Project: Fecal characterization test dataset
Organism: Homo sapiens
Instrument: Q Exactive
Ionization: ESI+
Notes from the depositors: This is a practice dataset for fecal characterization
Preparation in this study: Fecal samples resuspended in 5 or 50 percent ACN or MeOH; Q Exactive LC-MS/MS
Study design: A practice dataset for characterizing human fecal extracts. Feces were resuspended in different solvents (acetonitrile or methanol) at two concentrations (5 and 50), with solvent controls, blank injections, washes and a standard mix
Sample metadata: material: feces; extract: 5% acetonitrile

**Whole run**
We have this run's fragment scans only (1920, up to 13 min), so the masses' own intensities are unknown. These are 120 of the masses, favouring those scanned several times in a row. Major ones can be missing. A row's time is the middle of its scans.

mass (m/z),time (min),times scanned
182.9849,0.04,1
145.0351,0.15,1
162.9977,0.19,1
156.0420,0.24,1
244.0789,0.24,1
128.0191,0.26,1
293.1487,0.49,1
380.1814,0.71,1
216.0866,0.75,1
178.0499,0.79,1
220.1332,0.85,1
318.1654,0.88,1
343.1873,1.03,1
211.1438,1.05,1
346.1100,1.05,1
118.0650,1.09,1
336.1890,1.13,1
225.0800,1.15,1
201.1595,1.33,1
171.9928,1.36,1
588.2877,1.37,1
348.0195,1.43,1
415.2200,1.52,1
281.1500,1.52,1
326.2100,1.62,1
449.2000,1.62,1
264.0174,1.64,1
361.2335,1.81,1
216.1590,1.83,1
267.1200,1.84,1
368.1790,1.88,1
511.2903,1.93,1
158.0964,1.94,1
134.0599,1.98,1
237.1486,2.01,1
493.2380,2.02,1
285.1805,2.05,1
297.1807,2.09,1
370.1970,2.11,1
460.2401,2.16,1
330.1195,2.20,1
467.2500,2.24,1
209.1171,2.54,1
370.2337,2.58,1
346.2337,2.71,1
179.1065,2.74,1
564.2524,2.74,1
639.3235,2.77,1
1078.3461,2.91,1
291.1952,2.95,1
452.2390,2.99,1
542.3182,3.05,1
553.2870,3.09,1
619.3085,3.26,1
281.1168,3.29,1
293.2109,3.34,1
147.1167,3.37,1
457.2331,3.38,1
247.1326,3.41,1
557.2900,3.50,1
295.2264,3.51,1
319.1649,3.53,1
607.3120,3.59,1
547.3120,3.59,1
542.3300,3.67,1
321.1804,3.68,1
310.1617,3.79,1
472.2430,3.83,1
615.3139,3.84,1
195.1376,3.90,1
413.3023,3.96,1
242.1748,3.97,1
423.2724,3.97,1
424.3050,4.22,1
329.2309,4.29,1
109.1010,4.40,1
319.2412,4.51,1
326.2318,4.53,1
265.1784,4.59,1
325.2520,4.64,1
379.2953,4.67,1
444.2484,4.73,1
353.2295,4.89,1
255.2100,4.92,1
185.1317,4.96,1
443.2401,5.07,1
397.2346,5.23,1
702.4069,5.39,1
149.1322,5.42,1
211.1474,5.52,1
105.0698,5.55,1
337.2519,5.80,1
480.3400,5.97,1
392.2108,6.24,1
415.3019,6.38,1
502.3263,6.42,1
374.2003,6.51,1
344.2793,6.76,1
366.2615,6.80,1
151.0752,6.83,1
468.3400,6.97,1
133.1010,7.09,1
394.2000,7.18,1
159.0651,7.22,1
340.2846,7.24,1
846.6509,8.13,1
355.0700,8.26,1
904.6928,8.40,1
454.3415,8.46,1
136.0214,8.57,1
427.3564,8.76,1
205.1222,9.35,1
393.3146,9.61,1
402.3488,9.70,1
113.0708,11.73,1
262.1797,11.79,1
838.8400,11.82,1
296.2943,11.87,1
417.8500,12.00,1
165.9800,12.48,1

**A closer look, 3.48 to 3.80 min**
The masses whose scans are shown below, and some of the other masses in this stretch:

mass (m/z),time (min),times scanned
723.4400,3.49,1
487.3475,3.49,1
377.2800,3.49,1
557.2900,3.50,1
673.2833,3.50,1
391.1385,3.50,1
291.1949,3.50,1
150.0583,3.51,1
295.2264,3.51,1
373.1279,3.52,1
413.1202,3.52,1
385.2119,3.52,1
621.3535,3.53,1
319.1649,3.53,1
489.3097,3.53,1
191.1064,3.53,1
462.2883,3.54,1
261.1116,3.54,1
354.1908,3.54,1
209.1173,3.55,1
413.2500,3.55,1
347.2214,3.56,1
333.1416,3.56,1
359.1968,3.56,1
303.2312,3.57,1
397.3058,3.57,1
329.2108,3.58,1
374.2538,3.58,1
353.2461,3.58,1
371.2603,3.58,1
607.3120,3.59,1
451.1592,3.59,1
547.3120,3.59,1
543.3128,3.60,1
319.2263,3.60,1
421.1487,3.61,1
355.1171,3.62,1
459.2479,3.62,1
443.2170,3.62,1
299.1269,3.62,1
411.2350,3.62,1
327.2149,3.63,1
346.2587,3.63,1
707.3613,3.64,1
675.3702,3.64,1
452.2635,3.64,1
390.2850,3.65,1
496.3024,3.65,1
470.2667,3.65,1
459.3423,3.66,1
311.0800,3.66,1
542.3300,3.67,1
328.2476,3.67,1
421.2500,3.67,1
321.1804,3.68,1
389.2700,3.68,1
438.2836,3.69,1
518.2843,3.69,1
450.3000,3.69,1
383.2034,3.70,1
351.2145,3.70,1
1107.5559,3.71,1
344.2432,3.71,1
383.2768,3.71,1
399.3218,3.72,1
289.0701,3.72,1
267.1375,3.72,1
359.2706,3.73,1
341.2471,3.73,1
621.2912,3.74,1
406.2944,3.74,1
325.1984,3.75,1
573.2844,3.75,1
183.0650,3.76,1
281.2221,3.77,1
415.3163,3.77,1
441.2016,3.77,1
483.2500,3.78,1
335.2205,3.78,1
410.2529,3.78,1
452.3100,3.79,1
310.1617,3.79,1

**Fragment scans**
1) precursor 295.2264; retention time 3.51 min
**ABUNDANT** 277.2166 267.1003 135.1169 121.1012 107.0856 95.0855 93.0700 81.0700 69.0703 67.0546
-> Composition C18H31O3+; not identified further.

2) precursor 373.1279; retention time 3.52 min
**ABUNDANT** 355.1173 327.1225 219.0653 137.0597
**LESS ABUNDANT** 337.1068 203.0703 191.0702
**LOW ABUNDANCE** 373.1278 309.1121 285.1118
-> Composition C20H21O7+; not identified further.

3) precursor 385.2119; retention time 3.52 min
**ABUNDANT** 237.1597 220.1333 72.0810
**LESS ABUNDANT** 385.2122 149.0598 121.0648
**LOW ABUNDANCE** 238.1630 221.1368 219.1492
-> Composition C22H29N2O4+; not identified further.

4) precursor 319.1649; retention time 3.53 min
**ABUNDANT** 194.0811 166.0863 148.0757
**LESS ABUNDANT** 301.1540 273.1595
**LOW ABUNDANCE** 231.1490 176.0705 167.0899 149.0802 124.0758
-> Composition C17H23N2O4+; not identified further.

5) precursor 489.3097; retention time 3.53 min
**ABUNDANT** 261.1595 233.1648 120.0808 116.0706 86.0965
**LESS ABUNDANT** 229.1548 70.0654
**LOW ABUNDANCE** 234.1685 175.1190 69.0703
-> Ion C26H41N4O5+, likely [M+H]+ of C26H40N4O5; structure open. Likely class: Polypeptides.
Candidates for C26H40N4O5 [M+H]+, with the chance of each: CCC(C)C(N)C(=O)NC(Cc1ccccc1)C(=O)NC(C(=O)N1CCCC1C(=O)O)C(C)CC (in silico) (0.09); CCC(C)C(N)C(=O)NC(Cc1ccccc1)C(=O)NC(CC(C)C)C(=O)N1CCCC1C(=O)O (in silico) (0.03); CCC(C)C(NC(=O)C(Cc1ccccc1)NC(=O)C(N)CC(C)C)C(=O)N1CCCC1C(=O)O (in silico) (0.03); something else (0.85)

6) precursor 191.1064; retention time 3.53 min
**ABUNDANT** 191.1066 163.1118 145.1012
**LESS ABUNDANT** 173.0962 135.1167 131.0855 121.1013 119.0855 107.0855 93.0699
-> Composition C12H15O2+; not identified further.

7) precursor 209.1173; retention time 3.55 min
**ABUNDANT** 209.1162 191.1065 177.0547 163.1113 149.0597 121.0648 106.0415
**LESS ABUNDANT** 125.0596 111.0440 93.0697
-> Composition C12H17O3+; not identified further.

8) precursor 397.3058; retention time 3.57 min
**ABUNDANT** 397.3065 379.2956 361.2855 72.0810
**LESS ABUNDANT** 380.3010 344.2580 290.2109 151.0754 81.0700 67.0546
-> Ion C22H41N2O4+, likely [M+H]+ of C22H40N2O4; structure open.

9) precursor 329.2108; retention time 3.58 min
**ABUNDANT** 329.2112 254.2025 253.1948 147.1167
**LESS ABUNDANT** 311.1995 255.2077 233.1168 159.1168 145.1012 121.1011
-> Composition C21H29O3+; not identified further. Likely class: Steroids and steroid derivatives.

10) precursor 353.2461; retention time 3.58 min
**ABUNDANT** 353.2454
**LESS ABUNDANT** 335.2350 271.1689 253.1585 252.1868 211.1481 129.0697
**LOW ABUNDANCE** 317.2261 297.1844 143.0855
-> Composition C24H33O2+; not identified further. Likely class: Steroids and steroid derivatives.

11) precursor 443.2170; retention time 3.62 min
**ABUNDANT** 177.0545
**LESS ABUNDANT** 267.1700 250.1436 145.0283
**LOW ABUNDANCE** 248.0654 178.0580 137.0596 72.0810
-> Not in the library, but it fragments like Diferuloyl putrescine (COc1cc(C=CC(=O)NCCCCNC(=O)C=Cc2ccc(O)c(OC)c2)ccc1O) offset by +2.0157 = +H2. Ion C24H31N2O6+, neutral C24H30N2O6. Probably two more hydrogens (a reduced form); the site is not known. Treat the relationship as a lead only.

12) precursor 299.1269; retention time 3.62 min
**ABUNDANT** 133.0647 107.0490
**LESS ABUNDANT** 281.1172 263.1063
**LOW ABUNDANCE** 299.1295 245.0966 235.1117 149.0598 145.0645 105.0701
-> [M+H]+, C18H18O4, O=C1OCC(Cc2cccc(O)c2)C1Cc1cccc(O)c1, Enterolactone [level 2]. Compound class: Furanoid lignans.

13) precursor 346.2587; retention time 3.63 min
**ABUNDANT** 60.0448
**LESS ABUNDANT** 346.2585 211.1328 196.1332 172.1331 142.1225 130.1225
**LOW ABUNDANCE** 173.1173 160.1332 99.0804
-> Best ion formula, uncertain: C18H36NO5+. Another ion of the same compound would help confirm this.

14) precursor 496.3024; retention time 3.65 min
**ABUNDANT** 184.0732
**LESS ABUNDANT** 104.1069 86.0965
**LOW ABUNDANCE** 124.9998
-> Lipid PC 15:0 (C23H46NO8P, [M+H]+); chains and positions are not fixed.

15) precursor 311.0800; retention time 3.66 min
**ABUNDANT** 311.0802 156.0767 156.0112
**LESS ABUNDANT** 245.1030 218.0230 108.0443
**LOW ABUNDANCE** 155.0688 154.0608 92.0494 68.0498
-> Neutral formula C12H14N4O4S ([M+H]+); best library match Sulfadimethoxine, SMILES COc1cc(NS(=O)(=O)c2ccc(N)cc2)nc(OC)n1. Could also be Sulfadoxine (COc1ncnc(NS(=O)(=O)c2ccc(N)cc2)c1OC). Belongs to Benzene and substituted derivatives.

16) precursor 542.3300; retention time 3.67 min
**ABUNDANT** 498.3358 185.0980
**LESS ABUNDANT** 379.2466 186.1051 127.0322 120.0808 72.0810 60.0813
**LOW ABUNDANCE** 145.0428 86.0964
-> By mass alone: 120.0808 C8H10N+, 86.0964 C5H12N+, 72.0810 C4H10N+, 60.0813 C3H10N+. Often a marker: 120.0808 (phenylalanine immonium); isomers are possible. No confident formula. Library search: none.

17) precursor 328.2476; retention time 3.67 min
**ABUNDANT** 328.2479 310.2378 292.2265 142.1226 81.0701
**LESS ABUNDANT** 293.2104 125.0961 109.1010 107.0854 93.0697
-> Composition C18H34NO4+; not identified further.

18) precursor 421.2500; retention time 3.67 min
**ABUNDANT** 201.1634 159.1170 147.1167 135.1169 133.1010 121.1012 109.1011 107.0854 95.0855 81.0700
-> By mass alone: 159.1170 C12H15+, 147.1167 C11H15+, 109.1011 C8H13+, 107.0854 C8H11+, 95.0855 C7H11+. No confident formula. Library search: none.

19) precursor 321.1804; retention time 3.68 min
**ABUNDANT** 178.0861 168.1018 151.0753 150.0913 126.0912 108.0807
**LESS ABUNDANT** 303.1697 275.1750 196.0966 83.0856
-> Ion C17H25N2O4+, likely [M+H]+ of C17H24N2O4; structure open.

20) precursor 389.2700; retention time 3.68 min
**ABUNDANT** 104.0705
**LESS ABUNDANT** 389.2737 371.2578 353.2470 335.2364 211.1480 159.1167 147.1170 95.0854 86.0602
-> Best ion formula, uncertain: C24H37O4+.

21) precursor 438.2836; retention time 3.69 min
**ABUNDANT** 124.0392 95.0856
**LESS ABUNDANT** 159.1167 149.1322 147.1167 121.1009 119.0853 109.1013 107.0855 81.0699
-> By mass alone: 159.1167 C12H15+, 124.0392 C6H6NO2+, 121.1009 C9H13+, 109.1013 C8H13+, 95.0856 C7H11+. Candidate ion formulas, none certain: C24H40NO6+, score 0.83. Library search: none.

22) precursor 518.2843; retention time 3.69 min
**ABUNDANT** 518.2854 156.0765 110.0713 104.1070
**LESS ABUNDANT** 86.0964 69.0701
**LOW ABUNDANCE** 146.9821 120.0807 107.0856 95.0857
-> Elutes with scan 14, and the two masses fit one molecule, C23H46NO8P, as [M+H]+ there and [M+Na]+ here. So this ion is probably C23H46NNaO8P+.

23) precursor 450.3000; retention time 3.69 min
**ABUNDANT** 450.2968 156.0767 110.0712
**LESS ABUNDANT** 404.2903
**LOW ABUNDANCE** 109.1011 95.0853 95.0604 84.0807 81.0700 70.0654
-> By mass alone: 156.0767 C6H10N3O2+, 110.0712 C5H8N3+, 95.0853 C7H11+, 95.0604 C5H7N2+, 81.0700 C6H9+. Often a marker: 110.0712 (histidine immonium); isomers are possible. No confident formula. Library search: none.

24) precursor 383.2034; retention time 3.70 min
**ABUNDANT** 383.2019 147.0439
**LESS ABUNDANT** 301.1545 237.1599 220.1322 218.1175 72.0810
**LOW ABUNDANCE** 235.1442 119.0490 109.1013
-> By mass alone: 109.1013 C8H13+, 72.0810 C4H10N+. No confident formula. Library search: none.

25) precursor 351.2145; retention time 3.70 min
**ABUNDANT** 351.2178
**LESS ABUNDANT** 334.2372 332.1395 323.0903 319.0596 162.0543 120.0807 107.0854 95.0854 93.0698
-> By mass alone: 120.0807 C8H10N+, 107.0854 C8H11+, 95.0854 C7H11+, 93.0698 C7H9+. Often a marker: 120.0807 (phenylalanine immonium); isomers are possible. No confident formula. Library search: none.

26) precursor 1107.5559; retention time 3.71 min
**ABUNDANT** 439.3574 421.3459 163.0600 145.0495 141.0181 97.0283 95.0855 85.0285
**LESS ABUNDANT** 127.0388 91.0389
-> Tentatively CC1(C)CC2C3=CCC4C5(C)CCC(OC6OC(C(=O)O)C(O)C(O)C6OC6OC(CO)C(O)C(O)C6OC6OC(CO)C(O)C(O)C6O)C(C)(CO)C5CCC4(C)C3(C)CCC2(C)C(OC2OCC(O)C(O)C2O)C1O or a related isomer (C53H86O24, [M+H]+). Likely class: Prenol lipids.

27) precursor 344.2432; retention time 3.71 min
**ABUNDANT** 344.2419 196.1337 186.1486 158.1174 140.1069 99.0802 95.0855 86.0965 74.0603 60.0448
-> Best ion formula, uncertain: C18H34NO5+.

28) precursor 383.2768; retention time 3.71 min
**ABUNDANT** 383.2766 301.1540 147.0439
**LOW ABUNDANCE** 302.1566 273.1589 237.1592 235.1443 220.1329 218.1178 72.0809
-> Best ion formula, uncertain: C20H40NaO5+. This spectrum alone may not be enough to confirm it.

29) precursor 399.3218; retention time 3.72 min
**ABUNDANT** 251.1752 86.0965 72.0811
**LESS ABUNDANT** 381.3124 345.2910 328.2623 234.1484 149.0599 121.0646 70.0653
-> Best ion formula, uncertain: C22H43N2O4+. Another ion of the same compound would help confirm this.

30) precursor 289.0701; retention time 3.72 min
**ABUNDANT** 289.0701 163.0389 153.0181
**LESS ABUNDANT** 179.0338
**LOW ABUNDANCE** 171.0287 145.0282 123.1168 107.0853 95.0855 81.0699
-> [M+H]+ of C15H12O6; probably Eriodictyol, O=C1CC(c2ccc(O)c(O)c2)Oc2cc(O)cc(O)c21 or a near isomer. Likely class: Linear 1,3-diarylpropanoids.
Candidates for C15H12O6 [M+H]+, with the chance of each: Eriodictyol, O=C1CC(c2ccc(O)c(O)c2)Oc2cc(O)cc(O)c21 (0.45); 2',3,4,4',6'-pentahydroxychalcone, O=C(C=Cc1ccc(O)c(O)c1)c1c(O)cc(O)cc1O (0.22); something else (0.33)

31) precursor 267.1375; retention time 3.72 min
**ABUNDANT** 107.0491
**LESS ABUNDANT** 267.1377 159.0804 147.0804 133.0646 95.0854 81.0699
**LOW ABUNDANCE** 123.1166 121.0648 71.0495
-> Best ion formula, uncertain: C18H19O2+. This spectrum alone may not be enough to confirm it.

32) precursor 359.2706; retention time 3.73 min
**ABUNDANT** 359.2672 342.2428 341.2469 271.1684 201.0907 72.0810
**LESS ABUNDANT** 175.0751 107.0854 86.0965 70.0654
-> By mass alone: 107.0854 C8H11+, 86.0965 C5H12N+, 72.0810 C4H10N+, 70.0654 C4H8N+. Often a marker: 86.0965 (leucine or isoleucine immonium), 70.0654 (proline immonium); isomers are possible. No confident formula. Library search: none.

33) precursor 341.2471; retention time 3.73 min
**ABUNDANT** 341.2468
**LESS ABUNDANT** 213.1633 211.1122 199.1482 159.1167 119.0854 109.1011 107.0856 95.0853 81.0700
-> By mass alone: 159.1167 C12H15+, 119.0854 C9H11+, 109.1011 C8H13+, 95.0853 C7H11+, 81.0700 C6H9+. No confident formula. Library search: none.

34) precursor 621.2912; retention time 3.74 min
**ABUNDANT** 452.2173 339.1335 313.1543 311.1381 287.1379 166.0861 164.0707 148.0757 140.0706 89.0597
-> Ion C33H41N4O8+, likely [M+H]+ of C33H40N4O8; structure open. Likely class: Tetrapyrroles and derivatives.

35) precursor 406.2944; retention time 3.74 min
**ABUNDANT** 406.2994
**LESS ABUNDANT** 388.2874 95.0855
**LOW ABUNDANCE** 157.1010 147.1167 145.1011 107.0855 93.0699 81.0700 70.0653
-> By mass alone: 147.1167 C11H15+, 145.1011 C11H13+, 107.0855 C8H11+, 95.0855 C7H11+, 81.0700 C6H9+. No confident formula. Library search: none.

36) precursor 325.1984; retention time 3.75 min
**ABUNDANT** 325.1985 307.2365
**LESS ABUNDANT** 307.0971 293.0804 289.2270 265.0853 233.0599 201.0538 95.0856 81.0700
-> By mass alone: 95.0856 C7H11+, 81.0700 C6H9+. No confident formula. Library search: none.

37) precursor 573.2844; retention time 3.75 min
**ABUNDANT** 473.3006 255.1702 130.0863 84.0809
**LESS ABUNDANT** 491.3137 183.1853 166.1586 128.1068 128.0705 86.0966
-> By mass alone: 166.1586 C11H20N+, 130.0863 C6H12NO2+, 128.0705 C6H10NO2+, 86.0966 C5H12N+, 84.0809 C5H10N+. Often a marker: 86.0966 (leucine or isoleucine immonium), 84.0809 (lysine or pipecolate immonium); isomers are possible. Candidate ion formulas, none certain: C27H45N2O9S+, score 0.10. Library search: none.

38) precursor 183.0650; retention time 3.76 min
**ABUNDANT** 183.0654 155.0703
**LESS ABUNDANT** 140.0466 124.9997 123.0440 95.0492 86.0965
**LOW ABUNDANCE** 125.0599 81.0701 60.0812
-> Losses from the precursor: CO to 155.0703, C2H4O2 to 123.0440. By mass alone: 155.0703 C8H11O3+, 123.0440 C7H7O2+, 95.0492 C6H7O+. No confident formula. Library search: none.

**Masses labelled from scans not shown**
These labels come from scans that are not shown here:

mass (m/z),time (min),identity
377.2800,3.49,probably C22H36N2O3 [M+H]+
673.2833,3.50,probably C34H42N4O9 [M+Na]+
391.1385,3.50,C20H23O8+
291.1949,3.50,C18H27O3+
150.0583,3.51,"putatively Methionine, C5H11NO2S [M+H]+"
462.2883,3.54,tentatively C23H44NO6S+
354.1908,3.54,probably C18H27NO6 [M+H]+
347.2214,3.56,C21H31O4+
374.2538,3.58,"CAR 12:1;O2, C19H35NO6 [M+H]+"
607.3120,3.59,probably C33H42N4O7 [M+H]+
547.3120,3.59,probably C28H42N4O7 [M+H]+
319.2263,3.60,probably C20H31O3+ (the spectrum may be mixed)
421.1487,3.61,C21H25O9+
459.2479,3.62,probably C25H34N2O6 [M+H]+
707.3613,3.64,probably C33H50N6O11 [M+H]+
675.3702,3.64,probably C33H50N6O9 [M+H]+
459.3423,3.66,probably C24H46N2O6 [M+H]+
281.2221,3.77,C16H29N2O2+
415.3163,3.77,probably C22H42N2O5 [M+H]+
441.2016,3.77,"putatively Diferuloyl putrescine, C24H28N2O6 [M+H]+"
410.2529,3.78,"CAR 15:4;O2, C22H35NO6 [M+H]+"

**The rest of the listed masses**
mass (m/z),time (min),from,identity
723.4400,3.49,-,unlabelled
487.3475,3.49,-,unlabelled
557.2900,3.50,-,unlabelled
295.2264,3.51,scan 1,C18H31O3+
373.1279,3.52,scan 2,C20H21O7+
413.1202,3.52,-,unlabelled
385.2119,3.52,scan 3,C22H29N2O4+
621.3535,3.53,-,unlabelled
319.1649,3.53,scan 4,C17H23N2O4+
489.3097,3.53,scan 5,probably C26H40N4O5 [M+H]+
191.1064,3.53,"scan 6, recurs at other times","C12H15O2+ (perhaps background, or a peak's tail)"
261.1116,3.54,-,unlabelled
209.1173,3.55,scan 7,C12H17O3+
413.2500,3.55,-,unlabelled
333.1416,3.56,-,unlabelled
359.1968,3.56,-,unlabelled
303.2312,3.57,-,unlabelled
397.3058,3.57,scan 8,probably C22H40N2O4 [M+H]+
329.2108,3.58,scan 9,C21H29O3+
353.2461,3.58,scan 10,C24H33O2+
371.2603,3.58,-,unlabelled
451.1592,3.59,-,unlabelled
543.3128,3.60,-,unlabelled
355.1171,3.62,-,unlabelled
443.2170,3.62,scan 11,C24H31N2O6+
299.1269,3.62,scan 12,"putatively Enterolactone, C18H18O4 [M+H]+"
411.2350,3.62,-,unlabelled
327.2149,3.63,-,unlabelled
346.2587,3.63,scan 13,tentatively C18H36NO5+
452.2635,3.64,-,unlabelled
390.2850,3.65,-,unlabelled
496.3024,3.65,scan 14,"PC 15:0, C23H46NO8P [M+H]+"
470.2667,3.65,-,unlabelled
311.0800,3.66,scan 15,"putatively Sulfadimethoxine or an isomer, C12H14N4O4S [M+H]+, often an added standard"
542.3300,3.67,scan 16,unlabelled
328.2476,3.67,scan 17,C18H34NO4+
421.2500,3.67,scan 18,unlabelled
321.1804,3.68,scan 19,probably C17H24N2O4 [M+H]+
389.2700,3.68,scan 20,tentatively C24H37O4+
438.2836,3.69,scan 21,unlabelled
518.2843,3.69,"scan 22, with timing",probably [M+Na]+ of the molecule that gives 496.3024 (PC 15:0)
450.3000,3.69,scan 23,unlabelled
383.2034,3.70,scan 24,unlabelled
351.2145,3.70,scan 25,unlabelled
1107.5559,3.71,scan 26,"tentatively CC1(C)CC2C3=CCC4C5(C)CCC(OC6OC(C(=O)O)C(O)C(O)C6OC6OC(CO)C(O)C(O)C6OC6OC(CO)C(O)C(O)C6O)C(C)(CO)C5CCC4(C)C3(C)CCC2(C)C(OC2OCC(O)C(O)C2O)C1O or an isomer, C53H86O24 [M+H]+"
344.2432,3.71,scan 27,tentatively C18H34NO5+
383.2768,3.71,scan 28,tentatively C20H40NaO5+
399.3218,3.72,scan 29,tentatively C22H43N2O4+
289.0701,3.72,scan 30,"likely Eriodictyol or an isomer, C15H12O6 [M+H]+"
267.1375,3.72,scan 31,tentatively C18H19O2+
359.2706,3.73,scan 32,unlabelled
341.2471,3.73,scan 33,unlabelled
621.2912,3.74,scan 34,probably C33H40N4O8 [M+H]+
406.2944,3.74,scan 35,unlabelled
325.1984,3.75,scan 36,unlabelled
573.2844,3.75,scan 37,unlabelled
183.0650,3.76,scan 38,unlabelled
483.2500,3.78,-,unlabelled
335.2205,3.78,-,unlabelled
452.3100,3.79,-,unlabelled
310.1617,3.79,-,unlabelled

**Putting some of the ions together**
- At 3.65 min, 2 masses probably come from one molecule, PC 15:0 (C23H46NO8P): 496.3024 [M+H]+ and 518.2843 [M+Na]+.